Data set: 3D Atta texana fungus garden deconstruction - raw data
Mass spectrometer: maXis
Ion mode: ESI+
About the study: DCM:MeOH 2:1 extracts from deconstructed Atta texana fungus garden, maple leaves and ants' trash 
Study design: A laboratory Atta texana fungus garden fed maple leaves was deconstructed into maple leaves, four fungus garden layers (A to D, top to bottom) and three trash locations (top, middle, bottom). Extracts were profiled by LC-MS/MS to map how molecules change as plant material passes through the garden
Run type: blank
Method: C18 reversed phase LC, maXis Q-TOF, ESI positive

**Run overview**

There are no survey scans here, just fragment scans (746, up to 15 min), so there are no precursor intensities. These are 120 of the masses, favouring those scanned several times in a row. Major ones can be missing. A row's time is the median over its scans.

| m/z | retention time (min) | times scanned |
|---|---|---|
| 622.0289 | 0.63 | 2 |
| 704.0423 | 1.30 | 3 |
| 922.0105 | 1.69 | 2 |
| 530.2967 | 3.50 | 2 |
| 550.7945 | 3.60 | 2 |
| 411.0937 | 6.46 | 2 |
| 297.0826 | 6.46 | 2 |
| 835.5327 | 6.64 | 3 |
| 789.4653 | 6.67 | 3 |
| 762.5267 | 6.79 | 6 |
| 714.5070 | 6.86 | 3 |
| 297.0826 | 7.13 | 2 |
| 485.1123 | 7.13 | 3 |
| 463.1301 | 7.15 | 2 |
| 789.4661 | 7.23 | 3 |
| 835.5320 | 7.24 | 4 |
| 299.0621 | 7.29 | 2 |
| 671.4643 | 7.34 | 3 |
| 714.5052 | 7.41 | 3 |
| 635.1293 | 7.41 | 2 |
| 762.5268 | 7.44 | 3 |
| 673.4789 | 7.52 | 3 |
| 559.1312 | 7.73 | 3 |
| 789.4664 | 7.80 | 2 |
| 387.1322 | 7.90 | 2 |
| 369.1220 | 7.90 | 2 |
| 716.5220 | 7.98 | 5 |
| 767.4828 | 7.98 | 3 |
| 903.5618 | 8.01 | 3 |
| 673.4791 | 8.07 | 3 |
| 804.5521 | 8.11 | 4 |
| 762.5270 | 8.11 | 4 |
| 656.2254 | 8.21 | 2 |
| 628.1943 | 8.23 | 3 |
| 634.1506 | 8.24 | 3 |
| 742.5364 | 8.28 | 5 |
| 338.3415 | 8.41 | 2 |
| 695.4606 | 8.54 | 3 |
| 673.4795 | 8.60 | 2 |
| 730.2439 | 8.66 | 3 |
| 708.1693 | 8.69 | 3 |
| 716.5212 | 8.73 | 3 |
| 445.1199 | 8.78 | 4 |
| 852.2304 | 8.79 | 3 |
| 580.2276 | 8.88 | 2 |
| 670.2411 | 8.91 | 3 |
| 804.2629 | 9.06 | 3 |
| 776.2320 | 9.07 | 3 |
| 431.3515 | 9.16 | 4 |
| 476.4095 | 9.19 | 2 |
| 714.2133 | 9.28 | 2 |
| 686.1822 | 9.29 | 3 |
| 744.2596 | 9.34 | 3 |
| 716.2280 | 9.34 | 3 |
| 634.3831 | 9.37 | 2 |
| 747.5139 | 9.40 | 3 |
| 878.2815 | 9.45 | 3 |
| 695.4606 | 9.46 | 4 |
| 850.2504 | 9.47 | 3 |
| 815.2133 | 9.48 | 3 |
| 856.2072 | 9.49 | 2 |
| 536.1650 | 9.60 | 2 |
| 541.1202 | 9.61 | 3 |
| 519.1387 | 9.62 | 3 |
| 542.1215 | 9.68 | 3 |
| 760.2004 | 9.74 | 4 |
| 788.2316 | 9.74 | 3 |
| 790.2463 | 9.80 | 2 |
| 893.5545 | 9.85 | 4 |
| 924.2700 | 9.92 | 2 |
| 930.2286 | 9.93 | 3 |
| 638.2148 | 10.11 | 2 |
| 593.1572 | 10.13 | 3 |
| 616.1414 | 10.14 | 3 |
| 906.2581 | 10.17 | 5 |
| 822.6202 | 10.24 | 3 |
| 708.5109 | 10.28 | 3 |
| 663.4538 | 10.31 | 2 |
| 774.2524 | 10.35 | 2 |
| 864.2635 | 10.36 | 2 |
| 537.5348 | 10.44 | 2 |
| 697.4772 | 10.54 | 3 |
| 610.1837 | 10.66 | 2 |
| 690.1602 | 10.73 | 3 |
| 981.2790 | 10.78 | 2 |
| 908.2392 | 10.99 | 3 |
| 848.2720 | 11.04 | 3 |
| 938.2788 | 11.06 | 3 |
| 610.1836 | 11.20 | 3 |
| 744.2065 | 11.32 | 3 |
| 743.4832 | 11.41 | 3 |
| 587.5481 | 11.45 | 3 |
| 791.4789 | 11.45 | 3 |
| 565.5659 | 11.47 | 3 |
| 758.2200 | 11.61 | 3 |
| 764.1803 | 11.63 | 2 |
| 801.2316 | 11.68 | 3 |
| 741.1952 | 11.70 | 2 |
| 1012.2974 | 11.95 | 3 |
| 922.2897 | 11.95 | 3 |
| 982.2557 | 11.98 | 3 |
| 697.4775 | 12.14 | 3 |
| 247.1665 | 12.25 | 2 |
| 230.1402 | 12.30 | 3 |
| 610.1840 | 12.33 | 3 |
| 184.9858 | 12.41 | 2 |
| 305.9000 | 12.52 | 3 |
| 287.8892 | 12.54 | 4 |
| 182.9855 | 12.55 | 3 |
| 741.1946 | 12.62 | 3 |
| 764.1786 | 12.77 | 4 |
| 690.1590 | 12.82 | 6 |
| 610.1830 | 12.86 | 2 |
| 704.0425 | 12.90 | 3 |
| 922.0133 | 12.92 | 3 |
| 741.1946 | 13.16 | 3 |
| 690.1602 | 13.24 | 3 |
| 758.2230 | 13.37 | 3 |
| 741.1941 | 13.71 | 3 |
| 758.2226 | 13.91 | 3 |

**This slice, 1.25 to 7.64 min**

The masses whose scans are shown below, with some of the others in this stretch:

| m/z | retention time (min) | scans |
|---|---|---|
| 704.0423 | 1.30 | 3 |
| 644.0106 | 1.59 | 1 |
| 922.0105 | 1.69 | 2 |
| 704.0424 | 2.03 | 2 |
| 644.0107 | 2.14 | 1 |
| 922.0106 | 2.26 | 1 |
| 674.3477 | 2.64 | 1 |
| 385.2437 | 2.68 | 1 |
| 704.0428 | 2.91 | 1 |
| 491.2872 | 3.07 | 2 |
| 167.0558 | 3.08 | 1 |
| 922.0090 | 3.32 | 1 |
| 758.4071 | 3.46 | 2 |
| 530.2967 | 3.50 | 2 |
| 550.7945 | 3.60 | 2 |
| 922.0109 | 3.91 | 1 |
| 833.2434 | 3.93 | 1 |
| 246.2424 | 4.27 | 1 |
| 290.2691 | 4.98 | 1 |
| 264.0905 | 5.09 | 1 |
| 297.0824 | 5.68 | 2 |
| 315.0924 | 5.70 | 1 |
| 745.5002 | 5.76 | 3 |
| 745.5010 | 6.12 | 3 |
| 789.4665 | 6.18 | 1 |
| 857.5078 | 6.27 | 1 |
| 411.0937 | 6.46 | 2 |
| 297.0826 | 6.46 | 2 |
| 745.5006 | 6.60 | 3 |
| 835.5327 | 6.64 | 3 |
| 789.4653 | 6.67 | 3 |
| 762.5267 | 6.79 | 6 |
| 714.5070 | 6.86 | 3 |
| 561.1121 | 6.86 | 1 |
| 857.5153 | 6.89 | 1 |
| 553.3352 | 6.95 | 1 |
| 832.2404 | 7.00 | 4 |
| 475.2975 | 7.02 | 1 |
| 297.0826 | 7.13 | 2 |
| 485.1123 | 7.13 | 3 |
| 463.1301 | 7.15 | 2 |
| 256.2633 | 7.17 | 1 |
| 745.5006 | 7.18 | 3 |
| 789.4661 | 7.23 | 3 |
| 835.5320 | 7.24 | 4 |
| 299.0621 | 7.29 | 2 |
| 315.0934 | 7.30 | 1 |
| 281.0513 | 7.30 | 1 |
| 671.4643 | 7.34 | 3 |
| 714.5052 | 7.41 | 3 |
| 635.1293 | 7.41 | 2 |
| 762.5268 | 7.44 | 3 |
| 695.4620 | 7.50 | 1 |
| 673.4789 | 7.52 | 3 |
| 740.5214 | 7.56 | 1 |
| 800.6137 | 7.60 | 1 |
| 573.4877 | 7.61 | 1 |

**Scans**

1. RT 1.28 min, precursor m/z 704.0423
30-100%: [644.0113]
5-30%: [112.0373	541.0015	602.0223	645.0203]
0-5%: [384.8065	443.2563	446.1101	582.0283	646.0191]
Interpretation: Formula C19H21ClF3N3O20 ([M+H]+), rings plus double bonds: 9. No structure assigned.
Peak formulas, by exact mass: 112.0373 = C3H5F3N+ | 644.0113 = C18H18ClF3NO19+ (loss of CH4N2O) | 645.0203 = C18H19ClF3NO19+• | 646.0191 = C16H19ClF2N3O20+ (loss of C3H3F)

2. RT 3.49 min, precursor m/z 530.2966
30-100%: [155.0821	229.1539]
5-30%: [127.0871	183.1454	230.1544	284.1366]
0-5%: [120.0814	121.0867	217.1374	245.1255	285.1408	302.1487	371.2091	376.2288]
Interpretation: Likely formula C27H39N5O6 ([M+H]+, ion C27H40N5O6+). Confidence 0.96. Likely class: Polypeptides.
Peak formulas, by exact mass: 127.0871 = C6H11N2O+ | 155.0821 = C7H11N2O2+ | 229.1539 = C11H21N2O3+ | 376.2288 = C25H30NO2+
Possible structures for C27H39N5O6 [M+H]+ (probability): CCC(C)C(NC(=O)C1CCCN1C(=O)C(Cc1ccccc1)NC(=O)C1CCCN1C(=O)CN)C(=O)O (49%) | CC(C)CC(NC(=O)C1CCCN1C(=O)C(Cc1ccccc1)NC(=O)C1CCCN1C(=O)CN)C(=O)O (21%) | other (30%)

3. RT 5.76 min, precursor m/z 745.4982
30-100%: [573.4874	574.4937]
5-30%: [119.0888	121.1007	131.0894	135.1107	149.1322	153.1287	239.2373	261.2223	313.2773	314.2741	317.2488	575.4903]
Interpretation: Likely formula C40H73O10P ([M+H]+, ion C40H74O10P+). Confidence 0.92. Likely class: Glycerophospholipids.
Peak formulas, by exact mass: 121.1007 = C9H13+ | 149.1322 = C11H17+ | 239.2373 = C16H31O+ | 261.2223 = C18H29O+ | 317.2488 = C21H33O2+ | 573.4874 = C37H65O4+

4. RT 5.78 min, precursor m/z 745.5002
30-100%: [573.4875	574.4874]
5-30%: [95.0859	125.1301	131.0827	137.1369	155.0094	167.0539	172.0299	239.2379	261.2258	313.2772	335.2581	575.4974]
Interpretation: Tentative composition C40H74O10P+.
Peak formulas, by exact mass: 95.0859 = C7H11+ | 155.0094 = C3H8O5P+ | 167.0539 = C5H11O6+ | 239.2379 = C16H31O+ | 335.2581 = C21H35O3+ | 573.4875 = C37H65O4+

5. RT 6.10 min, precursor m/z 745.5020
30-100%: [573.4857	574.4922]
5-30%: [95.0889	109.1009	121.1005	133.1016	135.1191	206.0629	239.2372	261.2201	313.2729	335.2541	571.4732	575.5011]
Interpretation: Likely formula C40H73O10P ([M+H]+, ion C40H74O10P+). Confidence 0.94. Likely class: Glycerophospholipids.
Peak formulas, by exact mass: 109.1009 = C8H13+ | 121.1005 = C9H13+ | 133.1016 = C10H13+ | 239.2372 = C16H31O+ | 261.2201 = C18H29O+ | 313.2729 = C19H37O3+ | 571.4732 = C37H63O4+ | 573.4857 = C37H65O4+ | 574.4922 = C37H66O4+• | 575.5011 = C37H67O4+

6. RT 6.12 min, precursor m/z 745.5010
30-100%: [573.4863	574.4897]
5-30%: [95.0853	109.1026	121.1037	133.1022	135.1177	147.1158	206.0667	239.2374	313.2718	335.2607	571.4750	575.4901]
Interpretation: Likely formula C40H73O10P ([M+H]+, ion C40H74O10P+). Confidence 0.96. Likely class: Glycerophospholipids.
Peak formulas, by exact mass: 95.0853 = C7H11+ | 135.1177 = C10H15+ | 147.1158 = C11H15+ | 239.2374 = C16H31O+ | 313.2718 = C19H37O3+ | 573.4863 = C37H65O4+

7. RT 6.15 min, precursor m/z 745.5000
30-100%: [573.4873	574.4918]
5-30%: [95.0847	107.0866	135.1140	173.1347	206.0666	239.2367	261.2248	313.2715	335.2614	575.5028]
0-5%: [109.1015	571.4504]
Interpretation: Likely formula C40H73O10P ([M+H]+, ion C40H74O10P+). A better scan would help confirm this. Confidence 0.80.
Peak formulas, by exact mass: 95.0847 = C7H11+ | 109.1015 = C8H13+ | 239.2367 = C16H31O+ | 571.4504 = C33H64O5P+ | 573.4873 = C37H65O4+ | 575.5028 = C37H67O4+

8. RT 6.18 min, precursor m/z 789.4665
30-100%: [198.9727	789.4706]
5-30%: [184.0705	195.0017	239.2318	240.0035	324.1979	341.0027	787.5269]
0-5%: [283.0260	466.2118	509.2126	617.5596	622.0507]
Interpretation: Tentative composition C42H71NaO10P+.

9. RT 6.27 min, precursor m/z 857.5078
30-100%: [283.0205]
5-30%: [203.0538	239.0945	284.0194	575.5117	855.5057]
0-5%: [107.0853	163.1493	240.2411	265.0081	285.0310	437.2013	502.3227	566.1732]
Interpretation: A weak lead: PI 34:2, C43H79O13P, [M+Na]+. Confidence 0.68.
Peak formulas, by exact mass: 107.0853 = C8H11+ | 203.0538 = C8H11O6+ | 265.0081 = C6H11NaO8P+

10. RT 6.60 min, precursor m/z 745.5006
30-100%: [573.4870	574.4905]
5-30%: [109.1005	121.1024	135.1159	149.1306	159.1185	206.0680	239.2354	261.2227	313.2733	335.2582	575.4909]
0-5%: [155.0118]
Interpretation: Likely formula C40H73O10P ([M+H]+, ion C40H74O10P+). Confidence 0.98. Likely class: Glycerophospholipids.
Peak formulas, by exact mass: 109.1005 = C8H13+ | 135.1159 = C10H15+ | 313.2733 = C19H37O3+ | 335.2582 = C21H35O3+ | 573.4870 = C37H65O4+

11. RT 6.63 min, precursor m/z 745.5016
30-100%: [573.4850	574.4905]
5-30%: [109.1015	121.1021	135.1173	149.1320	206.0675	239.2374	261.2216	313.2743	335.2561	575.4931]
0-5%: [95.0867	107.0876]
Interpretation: Likely formula C40H73O10P ([M+H]+, ion C40H74O10P+). Confidence 0.97. Likely class: Glycerophospholipids.
Peak formulas, by exact mass: 109.1015 = C8H13+ | 135.1173 = C10H15+ | 149.1320 = C11H17+ | 239.2374 = C16H31O+ | 261.2216 = C18H29O+ | 313.2743 = C19H37O3+ | 335.2561 = C21H35O3+ | 573.4850 = C37H65O4+

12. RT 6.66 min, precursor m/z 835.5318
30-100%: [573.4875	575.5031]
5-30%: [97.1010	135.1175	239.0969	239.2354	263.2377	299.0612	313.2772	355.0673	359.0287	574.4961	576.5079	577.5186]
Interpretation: Likely formula C43H79O13P ([M+H]+, ion C43H80O13P+). Confidence 0.84. Likely class: Glycerophospholipids.
Peak formulas, by exact mass: 97.1010 = C7H13+ | 135.1175 = C10H15+ | 263.2377 = C18H31O+ | 573.4875 = C37H65O4+ | 574.4961 = C37H66O4+• | 575.5031 = C37H67O4+ | 577.5186 = C37H69O4+

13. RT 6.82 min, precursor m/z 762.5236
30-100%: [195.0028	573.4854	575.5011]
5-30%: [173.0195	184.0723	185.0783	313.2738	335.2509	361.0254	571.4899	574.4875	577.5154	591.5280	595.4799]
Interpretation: Ion formula C40H77NO10P+; adduct and structure open. Confidence 0.99. Likely class: Glycerophospholipids.
Peak formulas, by exact mass: 184.0723 = C5H15NO4P+ | 313.2738 = C19H37O3+ | 571.4899 = C34H67O6+ | 573.4854 = C37H65O4+ | 575.5011 = C37H67O4+

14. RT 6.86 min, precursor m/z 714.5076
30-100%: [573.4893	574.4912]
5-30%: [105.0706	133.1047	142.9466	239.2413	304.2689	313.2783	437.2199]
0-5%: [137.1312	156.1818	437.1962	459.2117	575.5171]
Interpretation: Fragments are those of a phosphatidylethanolamine. Mass fits PE 34:3, C39H72NO8P, as [M+H]+.
Peak formulas, by exact mass: 105.0706 = C8H9+ | 459.2117 = C22H36O8P+ | 573.4893 = C37H65O4+

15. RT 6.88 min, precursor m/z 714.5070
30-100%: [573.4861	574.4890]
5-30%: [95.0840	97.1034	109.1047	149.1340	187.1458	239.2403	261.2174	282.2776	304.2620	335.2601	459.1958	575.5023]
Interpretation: Lipid: PE 34:3 (C39H72NO8P, [M+H]+).
Peak formulas, by exact mass: 282.2776 = C18H36NO+ | 304.2620 = C20H34NO+ | 573.4861 = C37H65O4+ | 575.5023 = C37H67O4+

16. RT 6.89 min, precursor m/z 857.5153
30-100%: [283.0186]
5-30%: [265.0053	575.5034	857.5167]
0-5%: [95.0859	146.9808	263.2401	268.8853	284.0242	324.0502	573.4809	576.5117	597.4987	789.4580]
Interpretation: A weak lead: PI 34:2, C43H79O13P, [M+Na]+. Confidence 0.69.
Peak formulas, by exact mass: 283.0186 = C6H13NaO9P+ | 857.5167 = C43H79NaO13P+ precursor

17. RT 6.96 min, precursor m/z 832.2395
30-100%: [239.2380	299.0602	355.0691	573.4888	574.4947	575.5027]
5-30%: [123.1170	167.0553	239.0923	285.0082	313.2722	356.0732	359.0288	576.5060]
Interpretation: Small ions: 123.1170 C9H15+.

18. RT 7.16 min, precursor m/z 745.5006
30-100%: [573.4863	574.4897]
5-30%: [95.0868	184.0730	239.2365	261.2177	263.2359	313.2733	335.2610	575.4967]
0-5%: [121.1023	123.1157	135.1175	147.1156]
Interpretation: Likely formula C40H73O10P ([M+H]+, ion C40H74O10P+). Confidence 0.98. Likely class: Glycerophospholipids.
Peak formulas, by exact mass: 135.1175 = C10H15+ | 239.2365 = C16H31O+ | 263.2359 = C18H31O+ | 313.2733 = C19H37O3+ | 573.4863 = C37H65O4+

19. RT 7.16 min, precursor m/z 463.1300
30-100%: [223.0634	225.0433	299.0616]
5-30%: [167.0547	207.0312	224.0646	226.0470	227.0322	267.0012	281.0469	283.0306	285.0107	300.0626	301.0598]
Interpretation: Likely siloxane background ion. Confidence 0.92.

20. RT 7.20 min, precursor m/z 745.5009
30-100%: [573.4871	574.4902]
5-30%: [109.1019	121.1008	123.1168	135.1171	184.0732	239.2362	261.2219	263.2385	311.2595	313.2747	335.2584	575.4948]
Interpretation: Likely formula C40H73O10P ([M+H]+, ion C40H74O10P+). Confidence 0.98. Likely class: Glycerophospholipids.
Peak formulas, by exact mass: 109.1019 = C8H13+ | 121.1008 = C9H13+ | 123.1168 = C9H15+ | 135.1171 = C10H15+ | 239.2362 = C16H31O+ | 261.2219 = C18H29O+ | 313.2747 = C19H37O3+ | 335.2584 = C21H35O3+ | 573.4871 = C37H65O4+

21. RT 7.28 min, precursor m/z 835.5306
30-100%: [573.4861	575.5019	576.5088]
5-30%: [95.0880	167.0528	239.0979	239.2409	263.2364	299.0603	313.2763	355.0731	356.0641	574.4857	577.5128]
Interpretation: Likely formula C43H79O13P ([M+H]+, ion C43H80O13P+). Confidence 0.77. Likely class: Glycerophospholipids. A better scan would help confirm this.
Peak formulas, by exact mass: 263.2364 = C18H31O+ | 573.4861 = C37H65O4+ | 575.5019 = C37H67O4+ | 576.5088 = C37H68O4+•

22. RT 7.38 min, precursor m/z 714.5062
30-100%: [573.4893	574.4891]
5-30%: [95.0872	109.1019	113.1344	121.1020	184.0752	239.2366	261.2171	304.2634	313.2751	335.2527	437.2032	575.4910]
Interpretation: Ion formula C39H73NO8P+; adduct and structure open. Confidence 1.00. Likely class: Glycerophospholipids.
Peak formulas, by exact mass: 109.1019 = C8H13+ | 121.1020 = C9H13+ | 184.0752 = C12H10NO+ | 239.2366 = C16H31O+ | 304.2634 = C20H34NO+ | 573.4893 = C37H65O4+

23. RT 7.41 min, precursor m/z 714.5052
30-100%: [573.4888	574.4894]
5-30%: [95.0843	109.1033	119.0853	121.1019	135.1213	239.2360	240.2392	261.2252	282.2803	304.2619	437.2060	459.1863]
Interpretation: Level 3: PE 34:3 | C39H72NO8P | [M+H]+.
Peak formulas, by exact mass: 119.0853 = C9H11+ | 121.1019 = C9H13+ | 239.2360 = C16H31O+ | 282.2803 = C18H36NO+ | 304.2619 = C20H34NO+ | 573.4888 = C37H65O4+

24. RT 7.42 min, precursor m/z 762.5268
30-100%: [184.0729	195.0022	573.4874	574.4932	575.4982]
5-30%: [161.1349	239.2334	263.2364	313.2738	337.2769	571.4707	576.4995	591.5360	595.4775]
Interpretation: Ion formula C40H77NO10P+; adduct and structure open. Confidence 0.99. Likely class: Glycerophospholipids.
Peak formulas, by exact mass: 184.0729 = C5H15NO4P+ | 263.2364 = C18H31O+ | 313.2738 = C19H37O3+ | 571.4707 = C37H63O4+ | 573.4874 = C37H65O4+ | 591.5360 = C38H71O4+

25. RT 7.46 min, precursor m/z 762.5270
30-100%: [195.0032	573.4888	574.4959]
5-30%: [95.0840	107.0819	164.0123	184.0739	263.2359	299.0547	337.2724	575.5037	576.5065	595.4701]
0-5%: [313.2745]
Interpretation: Ion formula C40H77NO10P+; adduct and structure open. Confidence 0.99. Likely class: Glycerophospholipids.
Peak formulas, by exact mass: 184.0739 = C5H15NO4P+ | 263.2359 = C18H31O+ | 313.2745 = C19H37O3+ | 337.2724 = C21H37O3+ | 573.4888 = C37H65O4+ | 574.4959 = C33H69NO4P+ | 575.5037 = C37H67O4+

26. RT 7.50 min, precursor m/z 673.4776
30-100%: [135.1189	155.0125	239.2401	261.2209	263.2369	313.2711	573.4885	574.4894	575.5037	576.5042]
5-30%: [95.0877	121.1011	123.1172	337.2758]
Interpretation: Probably PA 34:2, C37H69O8P, as [M+H]+. Confidence 0.75.
Peak formulas, by exact mass: 121.1011 = C9H13+ | 123.1172 = C9H15+ | 261.2209 = C18H29O+ | 263.2369 = C18H31O+ | 573.4885 = C37H65O4+ | 575.5037 = C37H67O4+ (loss of H3PO4)

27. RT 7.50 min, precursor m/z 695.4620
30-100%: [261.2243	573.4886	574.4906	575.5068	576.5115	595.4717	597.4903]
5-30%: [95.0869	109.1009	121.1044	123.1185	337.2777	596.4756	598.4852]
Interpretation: Comes out with scan 26, and the two masses fit one molecule, C37H69O8P, as [M+H]+ there and [M+Na]+ here. So this ion is probably C37H69NaO8P+.

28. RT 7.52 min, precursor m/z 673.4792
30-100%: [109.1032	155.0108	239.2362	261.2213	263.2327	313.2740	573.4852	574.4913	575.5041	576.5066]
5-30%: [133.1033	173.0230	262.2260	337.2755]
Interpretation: Lipid PA 34:2 (C37H69O8P, [M+H]+); chains and positions are not fixed. Confidence 0.94.
Peak formulas, by exact mass: 155.0108 = C3H8O5P+ | 239.2362 = C16H31O+ | 261.2213 = C18H29O+ | 313.2740 = C19H37O3+ | 573.4852 = C37H65O4+ | 575.5041 = C37H67O4+ (loss of H3PO4)

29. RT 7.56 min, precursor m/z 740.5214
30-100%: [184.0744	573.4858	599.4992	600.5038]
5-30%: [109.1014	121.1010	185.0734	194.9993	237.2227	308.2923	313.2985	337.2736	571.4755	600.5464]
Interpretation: Ion formula C41H75NO8P+; adduct and structure open.

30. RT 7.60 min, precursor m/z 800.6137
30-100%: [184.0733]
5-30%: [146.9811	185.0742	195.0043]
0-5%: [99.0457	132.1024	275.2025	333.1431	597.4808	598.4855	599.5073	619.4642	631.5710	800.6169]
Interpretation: Likely formula C45H86NO8P ([M+H]+, ion C45H87NO8P+). Confidence 0.86. Likely class: Glycerophospholipids.
Peak formulas, by exact mass: 184.0733 = C5H15NO4P+ | 195.0043 = C5H8O6P+ | 800.6169 = C45H87NO8P+ precursor

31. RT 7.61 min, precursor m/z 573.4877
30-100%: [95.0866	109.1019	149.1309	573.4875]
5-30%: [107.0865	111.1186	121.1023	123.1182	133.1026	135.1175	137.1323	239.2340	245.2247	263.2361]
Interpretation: Tentative composition C37H65O4+.

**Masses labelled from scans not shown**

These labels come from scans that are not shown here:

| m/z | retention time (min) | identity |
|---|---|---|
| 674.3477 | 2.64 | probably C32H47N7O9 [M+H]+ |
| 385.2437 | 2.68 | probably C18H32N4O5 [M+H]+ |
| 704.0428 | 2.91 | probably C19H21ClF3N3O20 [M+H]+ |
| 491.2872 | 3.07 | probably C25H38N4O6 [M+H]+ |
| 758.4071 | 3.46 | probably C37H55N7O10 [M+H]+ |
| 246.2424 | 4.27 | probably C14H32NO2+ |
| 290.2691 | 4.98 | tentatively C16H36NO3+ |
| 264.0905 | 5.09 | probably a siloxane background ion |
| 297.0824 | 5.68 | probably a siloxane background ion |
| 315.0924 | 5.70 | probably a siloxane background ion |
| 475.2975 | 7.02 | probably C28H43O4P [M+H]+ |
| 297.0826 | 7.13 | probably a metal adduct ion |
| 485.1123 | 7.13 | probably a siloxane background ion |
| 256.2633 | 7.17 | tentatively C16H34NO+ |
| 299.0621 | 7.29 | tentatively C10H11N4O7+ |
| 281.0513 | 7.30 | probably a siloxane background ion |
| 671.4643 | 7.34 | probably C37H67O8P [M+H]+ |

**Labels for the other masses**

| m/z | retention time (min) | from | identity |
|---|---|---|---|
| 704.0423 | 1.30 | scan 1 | probably C19H21ClF3N3O20 [M+H]+ |
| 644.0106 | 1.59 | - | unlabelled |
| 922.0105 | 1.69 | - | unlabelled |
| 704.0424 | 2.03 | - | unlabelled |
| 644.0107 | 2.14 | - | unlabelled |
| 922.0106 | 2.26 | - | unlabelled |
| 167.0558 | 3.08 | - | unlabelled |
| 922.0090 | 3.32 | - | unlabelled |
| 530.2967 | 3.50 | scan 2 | probably C27H39N5O6 [M+H]+ |
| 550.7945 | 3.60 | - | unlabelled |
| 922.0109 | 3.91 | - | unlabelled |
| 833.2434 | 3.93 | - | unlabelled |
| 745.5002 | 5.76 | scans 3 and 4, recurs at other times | probably C40H73O10P [M+H]+ (perhaps background, or a peak's tail) |
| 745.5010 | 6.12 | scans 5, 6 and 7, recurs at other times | probably C40H73O10P [M+H]+ (perhaps background, or a peak's tail) |
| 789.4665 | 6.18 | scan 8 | tentatively C42H71NaO10P+ |
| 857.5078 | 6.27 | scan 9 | tentatively PI 34:2, C43H79O13P [M+Na]+ |
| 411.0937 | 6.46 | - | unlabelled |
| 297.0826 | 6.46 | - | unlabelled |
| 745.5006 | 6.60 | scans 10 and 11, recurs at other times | probably C40H73O10P [M+H]+ (perhaps background, or a peak's tail) |
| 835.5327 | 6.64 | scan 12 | probably C43H79O13P [M+H]+ |
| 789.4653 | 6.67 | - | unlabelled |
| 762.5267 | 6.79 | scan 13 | C40H77NO10P+ |
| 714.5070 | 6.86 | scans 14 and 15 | PE 34:3, C39H72NO8P [M+H]+ |
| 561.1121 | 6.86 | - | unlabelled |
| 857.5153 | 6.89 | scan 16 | tentatively PI 34:2, C43H79O13P [M+Na]+ |
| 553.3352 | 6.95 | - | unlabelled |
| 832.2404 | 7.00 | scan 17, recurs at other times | unlabelled (perhaps background, or a peak's tail) |
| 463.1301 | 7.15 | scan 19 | probably a siloxane background ion |
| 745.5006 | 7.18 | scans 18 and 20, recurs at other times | probably C40H73O10P [M+H]+ (perhaps background, or a peak's tail) |
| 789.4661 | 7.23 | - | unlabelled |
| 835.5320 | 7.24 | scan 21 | probably C43H79O13P [M+H]+ |
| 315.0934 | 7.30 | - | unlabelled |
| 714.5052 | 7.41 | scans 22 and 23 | PE 34:3, C39H72NO8P [M+H]+ |
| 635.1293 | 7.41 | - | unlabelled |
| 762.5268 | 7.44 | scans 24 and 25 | C40H77NO10P+ |
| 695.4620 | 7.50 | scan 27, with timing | probably [M+Na]+ of the molecule that gives 673.4789 (likely PA 34:2) |
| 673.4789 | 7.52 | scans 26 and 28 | likely PA 34:2, C37H69O8P [M+H]+ |
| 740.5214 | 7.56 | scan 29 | probably C41H75NO8P+ |
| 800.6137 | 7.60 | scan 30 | probably C45H86NO8P [M+H]+ |
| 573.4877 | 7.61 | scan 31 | tentatively C37H65O4+ |

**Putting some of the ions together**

- At 7.52 min, 2 masses probably come from one molecule, likely PA 34:2 (C37H69O8P): 673.4789 [M+H]+ and 695.4620 [M+Na]+.